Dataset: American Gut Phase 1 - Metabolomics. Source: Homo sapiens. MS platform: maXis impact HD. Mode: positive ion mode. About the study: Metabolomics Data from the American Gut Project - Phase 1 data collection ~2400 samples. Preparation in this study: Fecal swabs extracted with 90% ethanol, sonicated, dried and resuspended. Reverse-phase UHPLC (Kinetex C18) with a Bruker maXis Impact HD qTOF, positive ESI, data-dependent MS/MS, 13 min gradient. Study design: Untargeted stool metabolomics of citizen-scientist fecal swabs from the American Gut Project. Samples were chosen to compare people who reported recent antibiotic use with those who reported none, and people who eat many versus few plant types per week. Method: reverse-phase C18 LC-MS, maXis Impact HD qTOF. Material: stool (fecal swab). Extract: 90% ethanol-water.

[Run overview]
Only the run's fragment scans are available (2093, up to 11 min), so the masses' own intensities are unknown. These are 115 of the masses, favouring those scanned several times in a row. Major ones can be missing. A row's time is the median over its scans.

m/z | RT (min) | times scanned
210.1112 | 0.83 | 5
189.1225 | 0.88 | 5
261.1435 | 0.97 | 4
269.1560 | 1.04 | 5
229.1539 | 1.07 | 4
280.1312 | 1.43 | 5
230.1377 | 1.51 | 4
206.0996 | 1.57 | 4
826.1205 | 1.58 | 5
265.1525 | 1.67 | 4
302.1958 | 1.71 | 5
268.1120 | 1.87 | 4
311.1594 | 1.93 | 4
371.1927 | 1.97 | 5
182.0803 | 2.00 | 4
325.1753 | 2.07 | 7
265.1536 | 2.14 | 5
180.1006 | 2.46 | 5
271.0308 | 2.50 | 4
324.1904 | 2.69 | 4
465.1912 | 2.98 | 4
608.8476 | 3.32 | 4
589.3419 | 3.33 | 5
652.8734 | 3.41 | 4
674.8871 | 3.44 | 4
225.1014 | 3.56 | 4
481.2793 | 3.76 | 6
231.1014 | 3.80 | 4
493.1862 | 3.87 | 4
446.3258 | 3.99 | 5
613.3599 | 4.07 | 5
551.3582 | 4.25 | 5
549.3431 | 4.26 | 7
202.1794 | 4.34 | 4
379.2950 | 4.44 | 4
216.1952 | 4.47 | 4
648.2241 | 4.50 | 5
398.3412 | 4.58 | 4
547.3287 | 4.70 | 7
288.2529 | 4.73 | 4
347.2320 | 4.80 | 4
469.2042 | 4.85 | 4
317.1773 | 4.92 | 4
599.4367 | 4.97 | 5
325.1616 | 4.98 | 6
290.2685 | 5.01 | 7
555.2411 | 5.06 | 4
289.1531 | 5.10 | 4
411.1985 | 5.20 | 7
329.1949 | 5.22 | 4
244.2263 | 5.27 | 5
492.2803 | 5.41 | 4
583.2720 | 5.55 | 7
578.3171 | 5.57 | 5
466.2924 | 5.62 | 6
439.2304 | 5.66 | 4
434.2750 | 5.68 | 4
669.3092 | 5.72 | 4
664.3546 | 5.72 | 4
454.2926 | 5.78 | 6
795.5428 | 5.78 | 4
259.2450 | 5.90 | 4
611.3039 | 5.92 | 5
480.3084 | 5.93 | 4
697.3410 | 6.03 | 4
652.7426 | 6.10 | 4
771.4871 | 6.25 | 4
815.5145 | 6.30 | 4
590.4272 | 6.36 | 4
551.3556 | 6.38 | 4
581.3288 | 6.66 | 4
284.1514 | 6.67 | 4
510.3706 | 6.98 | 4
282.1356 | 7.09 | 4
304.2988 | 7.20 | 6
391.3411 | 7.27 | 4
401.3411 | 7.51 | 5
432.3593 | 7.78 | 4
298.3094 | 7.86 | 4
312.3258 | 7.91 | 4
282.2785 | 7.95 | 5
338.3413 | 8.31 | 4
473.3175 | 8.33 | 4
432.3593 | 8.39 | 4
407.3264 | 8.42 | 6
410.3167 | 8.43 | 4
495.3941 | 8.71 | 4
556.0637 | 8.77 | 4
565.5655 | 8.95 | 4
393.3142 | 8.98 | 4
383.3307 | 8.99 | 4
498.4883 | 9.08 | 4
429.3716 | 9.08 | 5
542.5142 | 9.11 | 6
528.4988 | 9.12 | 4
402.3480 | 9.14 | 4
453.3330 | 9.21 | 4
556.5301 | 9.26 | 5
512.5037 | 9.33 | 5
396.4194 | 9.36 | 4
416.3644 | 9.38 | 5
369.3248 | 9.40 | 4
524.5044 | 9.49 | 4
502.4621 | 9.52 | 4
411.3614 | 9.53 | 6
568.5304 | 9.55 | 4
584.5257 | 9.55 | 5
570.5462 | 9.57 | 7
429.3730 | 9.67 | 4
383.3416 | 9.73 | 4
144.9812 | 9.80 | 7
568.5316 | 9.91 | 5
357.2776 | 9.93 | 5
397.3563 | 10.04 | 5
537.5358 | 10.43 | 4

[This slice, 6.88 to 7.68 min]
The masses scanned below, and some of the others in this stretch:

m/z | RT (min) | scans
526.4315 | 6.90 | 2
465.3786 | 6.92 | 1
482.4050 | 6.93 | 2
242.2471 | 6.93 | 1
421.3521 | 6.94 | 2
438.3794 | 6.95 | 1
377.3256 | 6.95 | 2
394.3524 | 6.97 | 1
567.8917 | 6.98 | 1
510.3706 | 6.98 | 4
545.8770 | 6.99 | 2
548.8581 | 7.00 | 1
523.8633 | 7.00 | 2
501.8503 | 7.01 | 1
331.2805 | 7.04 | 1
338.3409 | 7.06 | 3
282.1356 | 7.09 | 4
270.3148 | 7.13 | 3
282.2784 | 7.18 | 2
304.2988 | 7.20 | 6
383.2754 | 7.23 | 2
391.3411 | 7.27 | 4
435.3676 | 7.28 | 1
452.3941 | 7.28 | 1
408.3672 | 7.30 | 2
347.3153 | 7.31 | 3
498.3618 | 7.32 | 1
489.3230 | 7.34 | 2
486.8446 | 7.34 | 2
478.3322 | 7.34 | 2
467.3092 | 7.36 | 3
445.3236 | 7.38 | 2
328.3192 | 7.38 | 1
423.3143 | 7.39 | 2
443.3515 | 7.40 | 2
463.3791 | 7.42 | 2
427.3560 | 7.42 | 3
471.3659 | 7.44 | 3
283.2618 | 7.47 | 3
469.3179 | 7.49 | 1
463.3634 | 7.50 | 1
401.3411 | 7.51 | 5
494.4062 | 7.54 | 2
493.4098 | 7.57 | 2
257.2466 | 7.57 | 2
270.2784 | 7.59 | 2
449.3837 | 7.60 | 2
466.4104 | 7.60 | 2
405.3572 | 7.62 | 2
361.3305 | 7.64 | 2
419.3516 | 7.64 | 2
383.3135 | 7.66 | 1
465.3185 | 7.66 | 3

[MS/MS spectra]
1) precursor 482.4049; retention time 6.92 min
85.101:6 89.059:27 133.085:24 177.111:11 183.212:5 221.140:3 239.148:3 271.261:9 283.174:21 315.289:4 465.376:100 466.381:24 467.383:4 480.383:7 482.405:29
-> C25H56NO7+; most likely C25H52O7 as [M+NH4]+. No structure assigned. Likely class: Organooxygen compounds.
Assigned peaks:
m/z 482.405 C25H56NO7+ precursor
m/z 465.376 C25H53O7+
m/z 283.174 C12H27O7+
m/z 85.101 C6H13+
Candidates for C25H52O7 [M+NH4]+, with the chance of each:
0.33 CCCCCCCCCCCCCOCCOCCOCCOCCOCCOCCO
0.15 CC(C)CCCCCCCCCCOCCOCCOCCOCCOCCOCCO
0.52 not listed

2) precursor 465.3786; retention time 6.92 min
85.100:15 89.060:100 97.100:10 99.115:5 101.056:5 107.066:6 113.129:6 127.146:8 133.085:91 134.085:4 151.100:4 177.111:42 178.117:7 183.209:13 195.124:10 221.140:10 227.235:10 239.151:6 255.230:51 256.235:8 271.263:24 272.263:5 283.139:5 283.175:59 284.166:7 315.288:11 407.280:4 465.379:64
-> Appears at about the same time as scan 1, and the two masses fit one molecule, C25H52O7, as [M+NH4]+ there and [M+H]+ here. That would make the ion C25H53O7+.
Assigned peaks:
m/z 465.379 C25H53O7+ precursor
m/z 315.288 C19H39O3+
m/z 283.175 C12H27O7+
m/z 271.263 C17H35O2+
m/z 255.230 C16H31O2+
m/z 227.235 C15H31O+
m/z 183.209 C13H27+
m/z 127.146 C9H19+
m/z 97.100 C7H13+
m/z 85.100 C6H13+
Candidates for C25H52O7 [M+H]+, with the chance of each:
0.26 CCCCCCCCCCCCCOCCOCCOCCOCCOCCOCCO
0.04 CC(C)CCCCCCCCCCOCCOCCOCCOCCOCCOCCO
0.70 not listed

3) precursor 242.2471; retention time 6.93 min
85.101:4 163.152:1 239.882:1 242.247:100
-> The ion is C15H32NO+.
Assigned peaks:
m/z 242.247 C15H32NO+ precursor
m/z 85.101 C6H13+

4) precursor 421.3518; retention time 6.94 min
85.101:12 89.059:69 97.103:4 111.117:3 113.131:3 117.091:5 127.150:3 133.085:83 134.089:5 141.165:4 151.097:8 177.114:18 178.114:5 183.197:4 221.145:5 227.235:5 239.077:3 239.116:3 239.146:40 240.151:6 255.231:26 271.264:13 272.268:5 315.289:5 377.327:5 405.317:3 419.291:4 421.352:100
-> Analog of Laureth-5 (CCCCCCCCCCCCOCCOCCOCCOCCOCCO); mass difference +14.0157, +CH2. Likely C23H48O6, observed as [M+H]+. Treat the relationship as a lead only.
Assigned peaks:
m/z 421.352 C23H49O6+ precursor
m/z 239.146 C10H23O6+
m/z 117.091 C6H13O2+
m/z 113.131 C8H17+
m/z 111.117 C8H15+
m/z 85.101 C6H13+

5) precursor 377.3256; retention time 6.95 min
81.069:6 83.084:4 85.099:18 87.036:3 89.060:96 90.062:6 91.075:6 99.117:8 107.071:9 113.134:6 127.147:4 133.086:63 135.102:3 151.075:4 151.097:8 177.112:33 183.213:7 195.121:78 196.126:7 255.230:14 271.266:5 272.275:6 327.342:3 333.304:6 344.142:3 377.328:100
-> C21H45O5+; most likely C21H44O5 as [M+H]+. No structure assigned.
Assigned peaks:
m/z 377.328 C21H45O5+ precursor
m/z 195.121 C8H19O5+
m/z 151.097 C6H15O4+
m/z 127.147 C9H19+
m/z 107.071 C4H11O3+
m/z 99.117 C7H15+
m/z 91.075 C4H11O2+
m/z 81.069 C6H9+
Candidates for C21H44O5 [M+H]+, with the chance of each:
0.43 2-[2-[2-(2-tridecoxyethoxy)ethoxy]ethoxy]ethanol, CCCCCCCCCCCCCOCCOCCOCCOCCO
0.05 2-[2-[2-[2-(11-methyldodecoxy)ethoxy]ethoxy]ethoxy]ethanol, CC(C)CCCCCCCCCCOCCOCCOCCOCCO
0.52 not listed

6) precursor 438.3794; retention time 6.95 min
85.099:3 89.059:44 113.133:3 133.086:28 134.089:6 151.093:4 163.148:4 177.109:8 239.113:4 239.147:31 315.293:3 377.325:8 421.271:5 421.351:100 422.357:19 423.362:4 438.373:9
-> Elutes with scan 4, and together they fit one molecule, C23H48O6, as [M+H]+ there and [M+NH4]+ here. So this ion is probably C23H52NO6+.
Assigned peaks:
m/z 438.373 C23H52NO6+ precursor
m/z 421.351 C23H49O6+
m/z 377.325 C21H45O5+
m/z 239.147 C10H23O6+
Candidates for C23H48O6 [M+NH4]+, with the chance of each:
0.37 2-[2-[2-[2-(2-tridecoxyethoxy)ethoxy]ethoxy]ethoxy]ethanol, CCCCCCCCCCCCCOCCOCCOCCOCCOCCO
0.03 CCCCCCCCCCC(C)COCCOCCOCCOCCOCCO (in silico)
0.60 not listed

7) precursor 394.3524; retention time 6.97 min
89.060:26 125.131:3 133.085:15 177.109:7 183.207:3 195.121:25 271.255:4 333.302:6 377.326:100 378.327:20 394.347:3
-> Appears at about the same time as scan 5, and the two masses fit one molecule, C21H44O5, as [M+H]+ there and [M+NH4]+ here. The ion is then C21H48NO5+.
Assigned peaks:
m/z 394.347 C21H48NO5+ precursor
m/z 377.326 C21H45O5+
m/z 195.121 C8H19O5+
Candidates for C21H44O5 [M+NH4]+, with the chance of each:
0.24 2-[2-[2-(2-tridecoxyethoxy)ethoxy]ethoxy]ethanol, CCCCCCCCCCCCCOCCOCCOCCOCCO
0.10 2-[2-[2-[2-(11-methyldodecoxy)ethoxy]ethoxy]ethoxy]ethanol, CC(C)CCCCCCCCCCOCCOCCOCCOCCO
0.03 CCCCCCCCCC(C)CCOCCOCCOCCOCCO (in silico)
0.63 not listed

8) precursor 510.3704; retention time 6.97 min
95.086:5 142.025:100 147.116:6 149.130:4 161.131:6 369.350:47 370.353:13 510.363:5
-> C29H52NO4P, [M+H]+: CC(C)CCCC(C)C1CCC2C3CC=C4CC(OP(=O)(O)OCCN)CCC4(C)C3CCC12C or an isomer (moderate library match).
Assigned peaks:
m/z 510.363 C29H53NO4P+ precursor
m/z 369.350 C27H45+
m/z 161.131 C12H17+
m/z 147.116 C11H15+
m/z 142.025 C2H9NO4P+
m/z 95.086 C7H11+

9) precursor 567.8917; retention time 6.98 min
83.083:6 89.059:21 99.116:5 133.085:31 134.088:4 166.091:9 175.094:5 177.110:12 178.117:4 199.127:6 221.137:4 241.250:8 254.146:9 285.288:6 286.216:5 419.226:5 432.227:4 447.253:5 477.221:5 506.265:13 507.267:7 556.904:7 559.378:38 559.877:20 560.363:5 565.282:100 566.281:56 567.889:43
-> By mass alone: 99.116 C7H15+, 89.059 C4H9O2+. Possible markers: 89.059 (polyethylene glycol unit).

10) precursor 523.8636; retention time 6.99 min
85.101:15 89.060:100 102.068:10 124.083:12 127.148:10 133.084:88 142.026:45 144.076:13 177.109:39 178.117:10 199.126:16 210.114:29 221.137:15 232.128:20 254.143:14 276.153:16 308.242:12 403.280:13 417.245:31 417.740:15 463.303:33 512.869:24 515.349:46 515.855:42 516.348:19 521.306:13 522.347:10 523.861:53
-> By mass alone: 127.148 C9H19+, 89.060 C4H9O2+, 85.101 C6H13+. Possible markers: 89.060 (polyethylene glycol unit).

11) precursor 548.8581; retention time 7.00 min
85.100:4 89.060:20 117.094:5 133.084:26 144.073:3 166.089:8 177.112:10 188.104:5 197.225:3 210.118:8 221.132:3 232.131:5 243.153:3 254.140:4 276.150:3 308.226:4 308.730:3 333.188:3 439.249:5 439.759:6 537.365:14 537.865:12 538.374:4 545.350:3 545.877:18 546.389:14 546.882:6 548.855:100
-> By mass alone: 89.060 C4H9O2+, 85.100 C6H13+. Possible markers: 89.060 (polyethylene glycol unit).

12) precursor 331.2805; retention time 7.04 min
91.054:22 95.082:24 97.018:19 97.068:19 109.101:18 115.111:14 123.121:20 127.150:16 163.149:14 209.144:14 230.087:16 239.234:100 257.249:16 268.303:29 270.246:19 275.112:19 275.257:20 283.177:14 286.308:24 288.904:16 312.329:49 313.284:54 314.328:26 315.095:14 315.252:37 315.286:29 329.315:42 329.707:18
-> The ion is C19H39O4+. This scan alone may not settle the call.

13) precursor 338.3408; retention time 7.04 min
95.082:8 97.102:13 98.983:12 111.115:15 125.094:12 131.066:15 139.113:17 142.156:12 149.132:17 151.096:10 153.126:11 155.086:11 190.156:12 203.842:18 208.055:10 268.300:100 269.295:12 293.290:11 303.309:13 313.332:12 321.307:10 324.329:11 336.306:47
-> C22H44NO+; most likely C22H43NO as [M+H]+. No structure assigned.

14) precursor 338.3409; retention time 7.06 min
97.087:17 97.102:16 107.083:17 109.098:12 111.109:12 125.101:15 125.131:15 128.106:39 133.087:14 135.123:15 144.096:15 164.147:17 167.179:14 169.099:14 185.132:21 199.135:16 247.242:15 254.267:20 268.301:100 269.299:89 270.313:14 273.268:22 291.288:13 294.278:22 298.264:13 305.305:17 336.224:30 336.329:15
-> Ion formula probably C22H44NO+.

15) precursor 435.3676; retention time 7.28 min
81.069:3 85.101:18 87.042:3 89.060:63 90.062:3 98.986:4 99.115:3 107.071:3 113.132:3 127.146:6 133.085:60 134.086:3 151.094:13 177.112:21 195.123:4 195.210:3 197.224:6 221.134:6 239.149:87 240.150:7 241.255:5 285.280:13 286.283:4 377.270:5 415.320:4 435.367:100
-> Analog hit: Laureth-5 | CCCCCCCCCCCCOCCOCCOCCOCCOCCO | [M+H]+ | delta +28.0313 | +C2H4. Formula C24H50O6, [M+H]+. Probably C2H4 more (chain two carbons longer, or two methyls); the site is not known. The scaffold is a hypothesis.
Assigned peaks:
m/z 435.367 C24H51O6+ precursor
m/z 239.149 C10H23O6+
m/z 197.224 C14H29+
m/z 195.123 C8H19O5+
m/z 127.146 C9H19+
m/z 113.132 C8H17+
m/z 85.101 C6H13+

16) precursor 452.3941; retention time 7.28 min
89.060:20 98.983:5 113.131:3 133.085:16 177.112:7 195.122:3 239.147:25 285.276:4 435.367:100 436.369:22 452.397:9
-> Appears at about the same time as scan 15, and together they fit one molecule, C24H50O6, as [M+H]+ there and [M+NH4]+ here. [M+NH4]+ of C24H50O6; a weak lead is CCCCCCCCCCCCCCOCCOCCOCCOCCOCCO or something close to it. Likely class: Organooxygen compounds.
Assigned peaks:
m/z 452.397 C24H54NO6+ precursor
m/z 435.367 C24H51O6+
m/z 239.147 C10H23O6+

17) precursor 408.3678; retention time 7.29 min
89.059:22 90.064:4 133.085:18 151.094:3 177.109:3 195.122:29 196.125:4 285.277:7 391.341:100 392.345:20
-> [M+NH4]+ of C22H46O5; a weak lead is 2-[2-[2-(2-tetradecoxyethoxy)ethoxy]ethoxy]ethanol, CCCCCCCCCCCCCCOCCOCCOCCOCCO or something close to it. Likely class: Organooxygen compounds.
Assigned peaks:
m/z 391.341 C22H47O5+
m/z 195.122 C8H19O5+

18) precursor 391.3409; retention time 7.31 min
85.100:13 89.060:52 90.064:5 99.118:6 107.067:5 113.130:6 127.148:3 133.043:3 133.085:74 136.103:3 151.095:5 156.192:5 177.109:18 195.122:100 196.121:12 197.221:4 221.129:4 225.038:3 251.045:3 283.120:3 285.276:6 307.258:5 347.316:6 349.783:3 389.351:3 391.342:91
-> Elutes with scan 17, and the two masses fit one molecule, C22H46O5, as [M+NH4]+ there and [M+H]+ here. So this ion is probably C22H47O5+.
Assigned peaks:
m/z 391.342 C22H47O5+ precursor
m/z 347.316 C20H43O4+
m/z 285.276 C18H37O2+
m/z 195.122 C8H19O5+
m/z 151.095 C6H15O4+
m/z 85.100 C6H13+
Candidates for C22H46O5 [M+H]+, with the chance of each:
0.48 2-[2-[2-(2-tetradecoxyethoxy)ethoxy]ethoxy]ethanol, CCCCCCCCCCCCCCOCCOCCOCCOCCO
0.52 not listed

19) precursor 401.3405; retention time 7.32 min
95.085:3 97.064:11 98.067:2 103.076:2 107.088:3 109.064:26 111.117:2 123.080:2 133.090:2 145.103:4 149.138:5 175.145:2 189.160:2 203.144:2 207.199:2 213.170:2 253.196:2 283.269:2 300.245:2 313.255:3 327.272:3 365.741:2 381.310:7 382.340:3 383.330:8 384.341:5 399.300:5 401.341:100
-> The ion is C27H45O2+. Likely class: Steroids and steroid derivatives.
Assigned peaks:
m/z 401.341 C27H45O2+ precursor
m/z 383.330 C27H43O+
m/z 123.080 C8H11O+
m/z 111.117 C8H15+
m/z 109.064 C7H9O+
m/z 103.076 C5H11O2+
m/z 97.064 C6H9O+
m/z 95.085 C7H11+
Candidates for C27H44O2 [M+H]+, with the chance of each:
0.13 CC(C)CCCC(C)C1(O)CCC2C3CCC4=CC(=O)CCC4(C)C3CCC21C
0.08 alfacalcidol, C=C1C(=CC=C2CCCC3(C)C2CCC3C(C)CCCC(C)C)CC(O)CC1O
0.06 CCC(CCC(C)(C)O)C1CCC2C3CCC4=CC(=O)CCC4(C)C3CCC12C
0.05 CC(C)CC(O)CC(C)C1CCC2C3CCC4=CC(=O)CCC4(C)C3CCC12C
0.03 CC(C)CCCC(C)C1CCC2C3CCC4=CC(=O)CCC4(C)C3C(O)CC12C
0.65 not listed

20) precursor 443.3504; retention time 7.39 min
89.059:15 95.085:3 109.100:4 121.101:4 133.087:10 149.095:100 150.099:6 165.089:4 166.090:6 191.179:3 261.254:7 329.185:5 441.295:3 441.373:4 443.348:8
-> The ion is C29H47O3+.
Assigned peaks:
m/z 443.348 C29H47O3+ precursor
m/z 261.254 C19H33+
m/z 149.095 C10H13O+
Candidates for C29H46O3 [M+H]+, with the chance of each:
0.32 7-Oxocholesteryl acetate, CC(=O)OC1CCC2(C)C(=CC(=O)C3C2CCC2(C)C(C(C)CCCC(C)C)CCC32)C1
0.04 CCCCCCCCC1CCC2C3C(=O)C=C4CC(OC(C)=O)CCC4(C)C3CCC12C
0.64 not listed

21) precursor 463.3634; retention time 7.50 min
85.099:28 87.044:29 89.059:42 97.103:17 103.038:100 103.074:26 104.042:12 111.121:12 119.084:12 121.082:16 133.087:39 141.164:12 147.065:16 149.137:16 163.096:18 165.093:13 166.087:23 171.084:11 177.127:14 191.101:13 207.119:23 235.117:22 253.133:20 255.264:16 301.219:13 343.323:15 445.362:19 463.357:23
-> By mass alone: 141.164 C10H21+, 103.038 C4H7O3+, 89.059 C4H9O2+, 87.044 C4H7O2+. Possible markers: 89.059 (polyethylene glycol unit).

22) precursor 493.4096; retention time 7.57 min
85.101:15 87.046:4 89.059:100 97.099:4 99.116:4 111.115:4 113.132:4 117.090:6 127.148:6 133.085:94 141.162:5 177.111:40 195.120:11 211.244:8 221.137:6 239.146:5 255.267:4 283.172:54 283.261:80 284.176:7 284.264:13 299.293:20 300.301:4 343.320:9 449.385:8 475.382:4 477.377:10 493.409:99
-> C27H57O7+; most likely C27H56O7 as [M+H]+. No structure assigned. Likely class: Organooxygen compounds.
Assigned peaks:
m/z 493.409 C27H57O7+ precursor
m/z 477.377 C26H53O7+
m/z 449.385 C25H53O6+
m/z 343.320 C21H43O3+
m/z 299.293 C19H39O2+
m/z 283.172 C12H27O7+
m/z 195.120 C8H19O5+
m/z 141.162 C10H21+
m/z 127.148 C9H19+
m/z 117.090 C6H13O2+
m/z 113.132 C8H17+
m/z 111.115 C8H15+
m/z 99.116 C7H15+
m/z 85.101 C6H13+
Candidates for C27H56O7 [M+H]+, with the chance of each:
0.45 CCCCCCCCCCCCCCCOCCOCCOCCOCCOCCOCCO
0.55 not listed

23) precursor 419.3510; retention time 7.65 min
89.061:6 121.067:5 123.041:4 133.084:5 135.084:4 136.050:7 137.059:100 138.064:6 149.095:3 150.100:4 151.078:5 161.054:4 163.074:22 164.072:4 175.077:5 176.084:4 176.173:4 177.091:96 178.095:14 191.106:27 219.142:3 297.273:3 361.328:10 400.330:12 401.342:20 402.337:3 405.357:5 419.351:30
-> C27H47O3+; most likely C27H46O3 as [M+H]+. No structure assigned. Likely class: Prenol lipids.
Assigned peaks:
m/z 419.351 C27H47O3+ precursor
m/z 401.342 C27H45O2+
m/z 191.106 C12H15O2+
m/z 177.091 C11H13O2+
m/z 163.074 C10H11O2+
m/z 137.059 C8H9O2+
Candidates for C27H46O3 [M+H]+, with the chance of each:
0.49 Cc1cc(O)cc2c1OC(C)(CCCC(C)CCCC(C)CCCC(C)CO)CC2
0.51 not listed

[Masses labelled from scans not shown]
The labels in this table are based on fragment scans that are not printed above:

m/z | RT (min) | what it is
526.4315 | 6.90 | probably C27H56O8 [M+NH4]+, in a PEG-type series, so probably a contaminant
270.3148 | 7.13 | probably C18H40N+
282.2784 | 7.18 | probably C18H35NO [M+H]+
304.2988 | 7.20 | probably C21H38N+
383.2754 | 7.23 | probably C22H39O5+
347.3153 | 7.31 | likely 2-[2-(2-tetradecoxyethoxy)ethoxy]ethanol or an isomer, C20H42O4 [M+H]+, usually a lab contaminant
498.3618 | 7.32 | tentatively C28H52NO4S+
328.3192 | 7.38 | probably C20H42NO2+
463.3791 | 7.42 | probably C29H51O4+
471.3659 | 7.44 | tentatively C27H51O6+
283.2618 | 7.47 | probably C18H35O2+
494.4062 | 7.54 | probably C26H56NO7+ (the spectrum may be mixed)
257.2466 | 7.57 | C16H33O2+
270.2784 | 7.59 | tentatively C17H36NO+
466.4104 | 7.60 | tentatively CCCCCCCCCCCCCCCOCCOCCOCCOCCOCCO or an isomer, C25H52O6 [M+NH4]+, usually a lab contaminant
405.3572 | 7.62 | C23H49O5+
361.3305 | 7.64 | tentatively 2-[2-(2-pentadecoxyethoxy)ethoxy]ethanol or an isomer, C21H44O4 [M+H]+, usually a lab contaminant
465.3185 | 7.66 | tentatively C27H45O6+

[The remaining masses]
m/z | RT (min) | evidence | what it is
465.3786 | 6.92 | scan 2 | probably C25H52O7 [M+H]+
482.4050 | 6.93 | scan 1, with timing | probably [M+NH4]+ of the molecule that gives 465.3786 (C25H52O7)
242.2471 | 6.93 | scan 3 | C15H32NO+
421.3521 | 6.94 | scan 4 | probably C23H48O6 [M+H]+
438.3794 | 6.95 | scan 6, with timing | probably [M+NH4]+ of the molecule that gives 421.3521 (C23H48O6)
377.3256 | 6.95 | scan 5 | probably C21H44O5 [M+H]+
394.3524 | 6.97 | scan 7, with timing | probably [M+NH4]+ of the molecule that gives 377.3256 (C21H44O5)
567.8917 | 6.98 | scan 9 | not assigned
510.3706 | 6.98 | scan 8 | tentatively CC(C)CCCC(C)C1CCC2C3CC=C4CC(OP(=O)(O)OCCN)CCC4(C)C3CCC12C or an isomer, C29H52NO4P [M+H]+
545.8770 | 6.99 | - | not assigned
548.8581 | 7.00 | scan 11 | not assigned
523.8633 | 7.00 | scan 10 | not assigned
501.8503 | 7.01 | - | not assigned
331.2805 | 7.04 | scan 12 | probably C19H39O4+
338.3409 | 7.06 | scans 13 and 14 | probably C22H43NO [M+H]+
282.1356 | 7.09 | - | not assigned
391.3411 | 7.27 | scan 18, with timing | probably [M+H]+ of the molecule that gives 408.3672 (C22H46O5), usually a lab contaminant
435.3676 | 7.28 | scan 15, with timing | probably [M+H]+ of the molecule that gives 452.3941 (tentatively CCCCCCCCCCCCCCOCCOCCOCCOCCOCCO or an isomer), usually a lab contaminant
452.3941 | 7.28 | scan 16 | tentatively CCCCCCCCCCCCCCOCCOCCOCCOCCOCCO or an isomer, C24H50O6 [M+NH4]+, usually a lab contaminant
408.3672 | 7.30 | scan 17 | tentatively 2-[2-[2-(2-tetradecoxyethoxy)ethoxy]ethoxy]ethanol or an isomer, C22H46O5 [M+NH4]+, usually a lab contaminant
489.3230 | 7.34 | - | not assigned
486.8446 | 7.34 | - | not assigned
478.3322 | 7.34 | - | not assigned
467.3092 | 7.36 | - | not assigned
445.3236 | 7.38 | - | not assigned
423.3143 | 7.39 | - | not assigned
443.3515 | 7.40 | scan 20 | C29H47O3+
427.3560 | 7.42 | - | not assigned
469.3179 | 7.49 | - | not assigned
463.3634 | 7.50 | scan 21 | not assigned
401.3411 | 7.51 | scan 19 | C27H45O2+
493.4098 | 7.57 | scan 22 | probably C27H56O7 [M+H]+
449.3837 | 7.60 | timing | probably [M+H]+ of the molecule that gives 466.4104 (tentatively CCCCCCCCCCCCCCCOCCOCCOCCOCCOCCO or an isomer), usually a lab contaminant
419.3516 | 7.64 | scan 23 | probably C27H46O3 [M+H]+
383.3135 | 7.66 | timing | probably [M+Na]+ of the molecule that gives 361.3305 (tentatively 2-[2-(2-pentadecoxyethoxy)ethoxy]ethanol or an isomer), usually a lab contaminant

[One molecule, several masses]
- At 6.92 min, 2 masses probably come from one molecule, C25H52O7: 465.3786 [M+H]+ and 482.4050 [M+NH4]+.
- At 6.94 min, 2 masses probably come from one molecule, C23H48O6: 421.3521 [M+H]+ and 438.3794 [M+NH4]+.
- At 6.95 min, 2 masses probably come from one molecule, C21H44O5: 377.3256 [M+H]+ and 394.3524 [M+NH4]+.
- At 7.28 min, 2 masses probably come from one molecule, tentatively CCCCCCCCCCCCCCOCCOCCOCCOCCOCCO or an isomer (C24H50O6), usually a lab contaminant: 452.3941 [M+NH4]+ and 435.3676 [M+H]+.
- At 7.30 min, 2 masses probably come from one molecule, tentatively 2-[2-[2-(2-tetradecoxyethoxy)ethoxy]ethoxy]ethanol or an isomer (C22H46O5), usually a lab contaminant: 408.3672 [M+NH4]+ and 391.3411 [M+H]+.
- At 7.60 min, 2 masses probably come from one molecule, tentatively CCCCCCCCCCCCCCCOCCOCCOCCOCCOCCO or an isomer (C25H52O6), usually a lab contaminant: 466.4104 [M+NH4]+ and 449.3837 [M+H]+.
- At 7.64 min, 2 masses probably come from one molecule, tentatively 2-[2-(2-pentadecoxyethoxy)ethoxy]ethanol or an isomer (C21H44O4), usually a lab contaminant: 361.3305 [M+H]+ and 383.3135 [M+Na]+.